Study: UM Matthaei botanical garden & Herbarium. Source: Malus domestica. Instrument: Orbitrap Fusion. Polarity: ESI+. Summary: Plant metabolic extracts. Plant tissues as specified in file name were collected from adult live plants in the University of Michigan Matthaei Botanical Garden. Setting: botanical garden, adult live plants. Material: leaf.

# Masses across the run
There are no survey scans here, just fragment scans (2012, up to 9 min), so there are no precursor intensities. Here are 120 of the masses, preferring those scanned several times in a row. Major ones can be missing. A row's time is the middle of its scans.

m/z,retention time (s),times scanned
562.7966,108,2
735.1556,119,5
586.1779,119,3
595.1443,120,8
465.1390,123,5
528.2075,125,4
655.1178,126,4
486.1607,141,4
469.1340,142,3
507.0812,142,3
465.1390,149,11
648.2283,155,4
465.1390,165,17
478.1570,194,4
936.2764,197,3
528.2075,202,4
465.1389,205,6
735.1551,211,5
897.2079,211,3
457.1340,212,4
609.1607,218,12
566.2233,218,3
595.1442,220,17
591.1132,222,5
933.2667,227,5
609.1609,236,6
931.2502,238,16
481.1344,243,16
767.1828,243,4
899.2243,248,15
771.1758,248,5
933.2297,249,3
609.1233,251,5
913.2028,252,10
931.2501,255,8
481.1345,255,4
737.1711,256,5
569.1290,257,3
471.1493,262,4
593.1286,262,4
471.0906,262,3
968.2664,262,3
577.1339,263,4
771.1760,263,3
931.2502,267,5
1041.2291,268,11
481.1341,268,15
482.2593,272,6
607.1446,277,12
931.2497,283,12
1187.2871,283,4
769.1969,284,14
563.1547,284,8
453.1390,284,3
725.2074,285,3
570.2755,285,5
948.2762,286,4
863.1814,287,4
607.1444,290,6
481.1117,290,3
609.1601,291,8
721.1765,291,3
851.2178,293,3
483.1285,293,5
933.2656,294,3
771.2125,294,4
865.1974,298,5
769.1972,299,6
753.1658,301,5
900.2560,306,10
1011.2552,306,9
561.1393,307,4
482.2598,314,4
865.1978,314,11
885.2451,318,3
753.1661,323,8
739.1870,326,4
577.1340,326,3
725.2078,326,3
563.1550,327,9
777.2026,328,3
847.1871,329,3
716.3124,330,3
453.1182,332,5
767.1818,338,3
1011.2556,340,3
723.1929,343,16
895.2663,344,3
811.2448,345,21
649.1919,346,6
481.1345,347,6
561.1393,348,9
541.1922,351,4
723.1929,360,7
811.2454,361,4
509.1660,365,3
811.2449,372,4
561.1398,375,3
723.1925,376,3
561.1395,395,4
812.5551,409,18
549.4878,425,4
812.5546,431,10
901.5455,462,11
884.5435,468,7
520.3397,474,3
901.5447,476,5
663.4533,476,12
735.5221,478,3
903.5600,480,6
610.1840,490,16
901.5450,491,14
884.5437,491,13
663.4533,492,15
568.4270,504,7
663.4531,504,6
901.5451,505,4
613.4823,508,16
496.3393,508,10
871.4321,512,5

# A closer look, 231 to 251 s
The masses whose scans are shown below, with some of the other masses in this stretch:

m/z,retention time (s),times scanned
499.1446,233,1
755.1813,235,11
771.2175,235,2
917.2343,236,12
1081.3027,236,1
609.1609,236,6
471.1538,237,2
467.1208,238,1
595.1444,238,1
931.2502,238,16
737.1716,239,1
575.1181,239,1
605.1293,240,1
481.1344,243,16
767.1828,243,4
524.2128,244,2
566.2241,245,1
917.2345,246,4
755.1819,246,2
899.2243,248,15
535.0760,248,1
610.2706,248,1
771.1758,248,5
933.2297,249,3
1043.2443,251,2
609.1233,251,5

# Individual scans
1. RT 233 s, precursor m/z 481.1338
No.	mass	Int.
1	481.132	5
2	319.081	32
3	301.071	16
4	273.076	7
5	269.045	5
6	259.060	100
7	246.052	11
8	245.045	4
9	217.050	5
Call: C22H25O12+; most likely C22H24O12 as [M+H]+. No structure assigned. Estimated probability 0.89.
Assigned peaks: m/z 481.132 C22H25O12+ precursor; m/z 319.081 C16H15O7+; m/z 301.071 C16H13O6+; m/z 273.076 C15H13O5+; m/z 269.045 C15H9O5+; m/z 259.060 C14H11O5+; m/z 246.052 C13H10O5+•; m/z 245.045 C13H9O5+; m/z 217.050 C12H9O4+

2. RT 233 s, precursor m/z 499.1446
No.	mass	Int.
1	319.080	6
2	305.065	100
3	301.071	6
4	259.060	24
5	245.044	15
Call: Composition C22H27O13+; not identified further. Another ion of the same compound would help confirm this. Estimated probability 0.98.
Assigned peaks: m/z 319.080 C16H15O7+; m/z 305.065 C15H13O7+; m/z 301.071 C16H13O6+; m/z 259.060 C14H11O5+; m/z 245.044 C13H9O5+

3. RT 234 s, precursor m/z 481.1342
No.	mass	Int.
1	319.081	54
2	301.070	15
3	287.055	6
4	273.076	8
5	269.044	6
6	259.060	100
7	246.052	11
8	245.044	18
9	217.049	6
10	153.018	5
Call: C22H25O12+; most likely C22H24O12 as [M+H]+. No structure assigned. Estimated probability 0.89.
Assigned peaks: m/z 319.081 C16H15O7+; m/z 301.070 C16H13O6+; m/z 287.055 C15H11O6+; m/z 273.076 C15H13O5+; m/z 269.044 C15H9O5+; m/z 259.060 C14H11O5+; m/z 246.052 C13H10O5+•; m/z 245.044 C13H9O5+; m/z 217.049 C12H9O4+; m/z 153.018 C7H5O4+

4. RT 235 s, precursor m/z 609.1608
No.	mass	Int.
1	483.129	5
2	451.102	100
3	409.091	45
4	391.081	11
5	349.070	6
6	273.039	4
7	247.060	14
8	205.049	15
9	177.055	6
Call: C31H29O13+; most likely C31H28O13 as [M+H]+. No structure assigned. Estimated probability 0.87.
Assigned peaks: m/z 483.129 C25H23O10+; m/z 451.102 C24H19O9+; m/z 409.091 C22H17O8+; m/z 391.081 C22H15O7+; m/z 349.070 C20H13O6+; m/z 273.039 C14H9O6+; m/z 247.060 C13H11O5+; m/z 205.049 C11H9O4+; m/z 177.055 C10H9O3+

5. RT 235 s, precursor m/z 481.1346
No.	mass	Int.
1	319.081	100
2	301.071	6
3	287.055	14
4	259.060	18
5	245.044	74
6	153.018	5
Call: C22H25O12+; most likely C22H24O12 as [M+H]+. No structure assigned. Estimated probability 0.98.
Assigned peaks: m/z 319.081 C16H15O7+; m/z 301.071 C16H13O6+; m/z 287.055 C15H11O6+; m/z 259.060 C14H11O5+; m/z 245.044 C13H9O5+; m/z 153.018 C7H5O4+

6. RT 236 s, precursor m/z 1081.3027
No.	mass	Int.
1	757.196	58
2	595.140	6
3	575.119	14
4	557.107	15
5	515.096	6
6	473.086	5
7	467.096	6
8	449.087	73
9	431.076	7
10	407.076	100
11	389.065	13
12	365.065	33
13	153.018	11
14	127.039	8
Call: Tentative composition C48H57O28+. Estimated probability 0.60.
Assigned peaks: m/z 757.196 C36H37O18+; m/z 515.096 C28H19O10+; m/z 473.086 C26H17O9+; m/z 467.096 C24H19O10+; m/z 449.087 C24H17O9+; m/z 431.076 C24H15O8+; m/z 407.076 C22H15O8+; m/z 389.065 C22H13O7+; m/z 365.065 C20H13O7+; m/z 153.018 C7H5O4+; m/z 127.039 C6H7O3+

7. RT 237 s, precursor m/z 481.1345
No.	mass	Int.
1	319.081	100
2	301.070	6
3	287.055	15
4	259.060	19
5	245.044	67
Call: C22H25O12+; most likely C22H24O12 as [M+H]+. No structure assigned. Estimated probability 0.98.
Assigned peaks: m/z 319.081 C16H15O7+; m/z 301.070 C16H13O6+; m/z 287.055 C15H11O6+; m/z 259.060 C14H11O5+; m/z 245.044 C13H9O5+

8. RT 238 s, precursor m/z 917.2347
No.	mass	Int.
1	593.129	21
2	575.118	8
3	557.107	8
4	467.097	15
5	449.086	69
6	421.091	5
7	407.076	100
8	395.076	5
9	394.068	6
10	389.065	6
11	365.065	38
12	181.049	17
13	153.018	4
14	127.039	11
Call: C42H45O23+; most likely C42H44O23 as [M+H]+. No structure assigned. Estimated probability 0.77.
Assigned peaks: m/z 593.129 C30H25O13+; m/z 575.118 C30H23O12+; m/z 557.107 C30H21O11+; m/z 467.097 C24H19O10+; m/z 449.086 C24H17O9+; m/z 421.091 C23H17O8+; m/z 407.076 C22H15O8+; m/z 395.076 C21H15O8+; m/z 389.065 C22H13O7+; m/z 365.065 C20H13O7+; m/z 181.049 C9H9O4+; m/z 153.018 C7H5O4+; m/z 127.039 C6H7O3+

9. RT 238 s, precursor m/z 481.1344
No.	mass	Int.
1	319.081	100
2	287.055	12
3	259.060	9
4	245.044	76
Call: C22H25O12+; most likely C22H24O12 as [M+H]+. No structure assigned. Estimated probability 0.98.
Assigned peaks: m/z 319.081 C16H15O7+; m/z 287.055 C15H11O6+; m/z 259.060 C14H11O5+; m/z 245.044 C13H9O5+

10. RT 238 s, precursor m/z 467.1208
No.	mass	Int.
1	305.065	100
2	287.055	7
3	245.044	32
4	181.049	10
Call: C21H23O12+; most likely C21H22O12 as [M+H]+. No structure assigned. Estimated probability 0.89.
Assigned peaks: m/z 305.065 C15H13O7+; m/z 287.055 C15H11O6+; m/z 245.044 C13H9O5+; m/z 181.049 C9H9O4+

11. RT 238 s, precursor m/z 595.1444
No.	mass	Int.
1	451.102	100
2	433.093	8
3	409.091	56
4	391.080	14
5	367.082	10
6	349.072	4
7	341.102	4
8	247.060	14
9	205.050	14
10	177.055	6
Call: Composition C30H27O13+; not identified further. Estimated probability 0.95.
Assigned peaks: m/z 451.102 C24H19O9+; m/z 433.093 C24H17O8+; m/z 409.091 C22H17O8+; m/z 391.080 C22H15O7+; m/z 367.082 C20H15O7+; m/z 349.072 C20H13O6+; m/z 341.102 C19H17O6+; m/z 247.060 C13H11O5+; m/z 205.050 C11H9O4+; m/z 177.055 C10H9O3+

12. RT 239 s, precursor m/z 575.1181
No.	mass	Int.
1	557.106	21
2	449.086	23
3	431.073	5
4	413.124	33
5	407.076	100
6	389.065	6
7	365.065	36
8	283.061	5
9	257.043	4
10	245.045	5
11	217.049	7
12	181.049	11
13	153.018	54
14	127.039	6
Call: C30H23O12+; most likely C30H22O12 as [M+H]+. No structure assigned. Estimated probability 0.88.
Assigned peaks: m/z 557.106 C30H21O11+; m/z 449.086 C24H17O9+; m/z 407.076 C22H15O8+; m/z 389.065 C22H13O7+; m/z 365.065 C20H13O7+; m/z 283.061 C16H11O5+; m/z 245.045 C13H9O5+; m/z 217.049 C12H9O4+; m/z 181.049 C9H9O4+; m/z 153.018 C7H5O4+; m/z 127.039 C6H7O3+

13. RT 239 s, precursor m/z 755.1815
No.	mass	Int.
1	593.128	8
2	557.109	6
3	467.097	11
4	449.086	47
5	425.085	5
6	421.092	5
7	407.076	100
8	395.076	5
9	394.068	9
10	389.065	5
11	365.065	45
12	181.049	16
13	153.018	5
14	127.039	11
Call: C36H35O18+; most likely C36H34O18 as [M+H]+. No structure assigned. Estimated probability 0.78. Class: Flavonoids.
Assigned peaks: m/z 593.128 C30H25O13+; m/z 557.109 C30H21O11+; m/z 467.097 C24H19O10+; m/z 449.086 C24H17O9+; m/z 425.085 C22H17O9+; m/z 421.092 C23H17O8+; m/z 407.076 C22H15O8+; m/z 395.076 C21H15O8+; m/z 389.065 C22H13O7+; m/z 365.065 C20H13O7+; m/z 181.049 C9H9O4+; m/z 153.018 C7H5O4+; m/z 127.039 C6H7O3+

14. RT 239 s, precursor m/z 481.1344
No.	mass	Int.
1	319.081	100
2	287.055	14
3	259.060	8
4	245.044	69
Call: C22H25O12+; most likely C22H24O12 as [M+H]+. No structure assigned. Estimated probability 0.98.
Assigned peaks: m/z 319.081 C16H15O7+; m/z 287.055 C15H11O6+; m/z 259.060 C14H11O5+; m/z 245.044 C13H9O5+

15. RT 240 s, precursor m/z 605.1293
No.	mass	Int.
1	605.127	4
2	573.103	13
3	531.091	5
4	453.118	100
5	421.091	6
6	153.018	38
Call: Tentative composition C31H25O13+. Estimated probability 0.57.
Ranked candidates for C31H24O13 [M+H]+: 0.27 Taiwaniaflavone, COc1ccc(C2Oc3cc(O)cc(O)c3C(=O)C2c2c(O)cc(O)c3c2OC(c2ccc(O)c(O)c2)C(O)C3=O)cc1O; 0.73 not listed
Assigned peaks: m/z 605.127 C31H25O13+ precursor; m/z 573.103 C30H21O12+; m/z 531.091 C28H19O11+; m/z 453.118 C24H21O9+; m/z 421.091 C23H17O8+; m/z 153.018 C7H5O4+

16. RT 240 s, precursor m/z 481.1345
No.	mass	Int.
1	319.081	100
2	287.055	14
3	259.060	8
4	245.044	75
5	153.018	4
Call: C22H25O12+; most likely C22H24O12 as [M+H]+. No structure assigned. Estimated probability 0.98.
Assigned peaks: m/z 319.081 C16H15O7+; m/z 287.055 C15H11O6+; m/z 259.060 C14H11O5+; m/z 245.044 C13H9O5+; m/z 153.018 C7H5O4+

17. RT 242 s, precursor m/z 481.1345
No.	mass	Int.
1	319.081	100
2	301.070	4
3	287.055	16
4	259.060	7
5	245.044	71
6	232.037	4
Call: C22H25O12+; most likely C22H24O12 as [M+H]+. No structure assigned. Estimated probability 0.98.
Assigned peaks: m/z 319.081 C16H15O7+; m/z 301.070 C16H13O6+; m/z 287.055 C15H11O6+; m/z 259.060 C14H11O5+; m/z 245.044 C13H9O5+

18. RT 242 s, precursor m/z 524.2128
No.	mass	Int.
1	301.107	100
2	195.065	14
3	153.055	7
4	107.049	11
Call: C25H34NO11+; most likely C25H30O11 as [M+NH4]+. No structure assigned. This scan alone may not settle the call. Estimated probability 0.74.
Assigned peaks: m/z 301.107 C17H17O5+; m/z 195.065 C10H11O4+; m/z 153.055 C8H9O3+; m/z 107.049 C7H7O+

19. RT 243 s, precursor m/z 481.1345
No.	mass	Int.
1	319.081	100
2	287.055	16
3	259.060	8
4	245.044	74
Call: C22H25O12+; most likely C22H24O12 as [M+H]+. No structure assigned. Estimated probability 0.98.
Assigned peaks: m/z 319.081 C16H15O7+; m/z 287.055 C15H11O6+; m/z 259.060 C14H11O5+; m/z 245.044 C13H9O5+

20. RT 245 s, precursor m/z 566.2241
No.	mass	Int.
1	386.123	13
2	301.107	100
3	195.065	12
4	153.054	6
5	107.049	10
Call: Tentative composition C27H36NO12+. Estimated probability 0.74.
Assigned peaks: m/z 386.123 C20H20NO7+; m/z 301.107 C17H17O5+; m/z 195.065 C10H11O4+; m/z 153.054 C8H9O3+; m/z 107.049 C7H7O+

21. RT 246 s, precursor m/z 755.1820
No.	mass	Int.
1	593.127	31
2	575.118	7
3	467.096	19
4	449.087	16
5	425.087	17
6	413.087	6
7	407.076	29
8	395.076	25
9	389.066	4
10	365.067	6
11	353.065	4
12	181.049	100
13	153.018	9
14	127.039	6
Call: C36H35O18+; most likely C36H34O18 as [M+H]+. No structure assigned. Estimated probability 0.80.
Assigned peaks: m/z 593.127 C30H25O13+; m/z 575.118 C30H23O12+; m/z 467.096 C24H19O10+; m/z 449.087 C24H17O9+; m/z 425.087 C22H17O9+; m/z 413.087 C21H17O9+; m/z 407.076 C22H15O8+; m/z 395.076 C21H15O8+; m/z 389.066 C22H13O7+; m/z 365.067 C20H13O7+; m/z 353.065 C19H13O7+; m/z 181.049 C9H9O4+; m/z 153.018 C7H5O4+; m/z 127.039 C6H7O3+

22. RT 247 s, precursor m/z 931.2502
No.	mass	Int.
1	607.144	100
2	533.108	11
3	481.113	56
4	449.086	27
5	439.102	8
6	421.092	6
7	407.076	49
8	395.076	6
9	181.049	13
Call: Tentative composition C43H47O23+. Estimated probability 0.54.
Assigned peaks: m/z 607.144 C31H27O13+; m/z 533.108 C28H21O11+; m/z 481.113 C25H21O10+; m/z 449.086 C24H17O9+; m/z 439.102 C23H19O9+; m/z 421.092 C23H17O8+; m/z 407.076 C22H15O8+; m/z 395.076 C21H15O8+; m/z 181.049 C9H9O4+

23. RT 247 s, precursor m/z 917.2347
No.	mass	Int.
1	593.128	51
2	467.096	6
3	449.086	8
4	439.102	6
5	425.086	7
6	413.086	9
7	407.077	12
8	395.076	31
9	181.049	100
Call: Tentative composition C42H45O23+. Estimated probability 0.62.
Assigned peaks: m/z 593.128 C30H25O13+; m/z 467.096 C24H19O10+; m/z 449.086 C24H17O9+; m/z 439.102 C23H19O9+; m/z 425.086 C22H17O9+; m/z 413.086 C21H17O9+; m/z 407.077 C22H15O8+; m/z 395.076 C21H15O8+; m/z 181.049 C9H9O4+

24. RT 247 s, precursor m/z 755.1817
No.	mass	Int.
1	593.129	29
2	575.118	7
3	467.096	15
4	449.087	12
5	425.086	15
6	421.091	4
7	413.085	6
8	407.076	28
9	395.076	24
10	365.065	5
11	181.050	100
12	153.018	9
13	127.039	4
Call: C36H35O18+; most likely C36H34O18 as [M+H]+. No structure assigned. Estimated probability 0.80.
Assigned peaks: m/z 593.129 C30H25O13+; m/z 575.118 C30H23O12+; m/z 467.096 C24H19O10+; m/z 449.087 C24H17O9+; m/z 425.086 C22H17O9+; m/z 421.091 C23H17O8+; m/z 407.076 C22H15O8+; m/z 395.076 C21H15O8+; m/z 365.065 C20H13O7+; m/z 181.050 C9H9O4+; m/z 153.018 C7H5O4+; m/z 127.039 C6H7O3+

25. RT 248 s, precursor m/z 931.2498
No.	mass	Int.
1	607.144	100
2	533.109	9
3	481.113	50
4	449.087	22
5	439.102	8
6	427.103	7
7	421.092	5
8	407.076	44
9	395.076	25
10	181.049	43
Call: Tentative composition C43H47O23+. Estimated probability 0.54.
Assigned peaks: m/z 607.144 C31H27O13+; m/z 533.109 C28H21O11+; m/z 481.113 C25H21O10+; m/z 449.087 C24H17O9+; m/z 439.102 C23H19O9+; m/z 427.103 C22H19O9+; m/z 421.092 C23H17O8+; m/z 407.076 C22H15O8+; m/z 395.076 C21H15O8+; m/z 181.049 C9H9O4+

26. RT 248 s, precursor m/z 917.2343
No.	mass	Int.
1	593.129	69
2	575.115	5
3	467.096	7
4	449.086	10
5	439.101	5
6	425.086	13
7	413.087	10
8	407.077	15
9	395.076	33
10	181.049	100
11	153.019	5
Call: Tentative composition C42H45O23+. Estimated probability 0.62.
Assigned peaks: m/z 593.129 C30H25O13+; m/z 467.096 C24H19O10+; m/z 449.086 C24H17O9+; m/z 439.101 C23H19O9+; m/z 425.086 C22H17O9+; m/z 413.087 C21H17O9+; m/z 407.077 C22H15O8+; m/z 395.076 C21H15O8+; m/z 181.049 C9H9O4+; m/z 153.019 C7H5O4+

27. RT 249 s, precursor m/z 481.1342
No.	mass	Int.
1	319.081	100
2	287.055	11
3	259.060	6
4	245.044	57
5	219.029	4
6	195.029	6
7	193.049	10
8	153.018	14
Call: C22H25O12+; most likely C22H24O12 as [M+H]+. No structure assigned. Estimated probability 0.96.
Assigned peaks: m/z 319.081 C16H15O7+; m/z 287.055 C15H11O6+; m/z 259.060 C14H11O5+; m/z 245.044 C13H9O5+; m/z 219.029 C11H7O5+; m/z 195.029 C9H7O5+; m/z 193.049 C10H9O4+; m/z 153.018 C7H5O4+

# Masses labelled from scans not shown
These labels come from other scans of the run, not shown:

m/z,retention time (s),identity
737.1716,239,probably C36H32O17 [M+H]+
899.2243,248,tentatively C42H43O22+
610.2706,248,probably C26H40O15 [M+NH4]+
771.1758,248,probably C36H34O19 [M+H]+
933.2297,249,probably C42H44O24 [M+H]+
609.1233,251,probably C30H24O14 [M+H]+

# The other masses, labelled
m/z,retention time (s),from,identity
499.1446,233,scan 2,probably C22H27O13+
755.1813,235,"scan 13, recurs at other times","probably C36H34O18 [M+H]+ (perhaps background, or a peak's tail)"
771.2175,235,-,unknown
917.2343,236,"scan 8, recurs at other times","probably C42H44O23 [M+H]+ (perhaps background, or a peak's tail)"
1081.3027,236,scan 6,tentatively C48H57O28+
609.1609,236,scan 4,probably C31H28O13 [M+H]+
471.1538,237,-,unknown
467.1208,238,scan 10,probably C21H22O12 [M+H]+
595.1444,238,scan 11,C30H27O13+
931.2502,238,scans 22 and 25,tentatively C43H47O23+
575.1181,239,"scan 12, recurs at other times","probably C30H22O12 [M+H]+ (perhaps background, or a peak's tail)"
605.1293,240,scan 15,tentatively C31H25O13+
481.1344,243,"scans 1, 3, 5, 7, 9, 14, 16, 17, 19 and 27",probably C22H24O12 [M+H]+
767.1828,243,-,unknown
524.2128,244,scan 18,probably C25H30O11 [M+NH4]+
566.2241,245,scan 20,tentatively C27H36NO12+
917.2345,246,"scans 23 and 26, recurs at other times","tentatively C42H45O23+ (perhaps background, or a peak's tail)"
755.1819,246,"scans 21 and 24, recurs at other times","probably C36H34O18 [M+H]+ (perhaps background, or a peak's tail)"
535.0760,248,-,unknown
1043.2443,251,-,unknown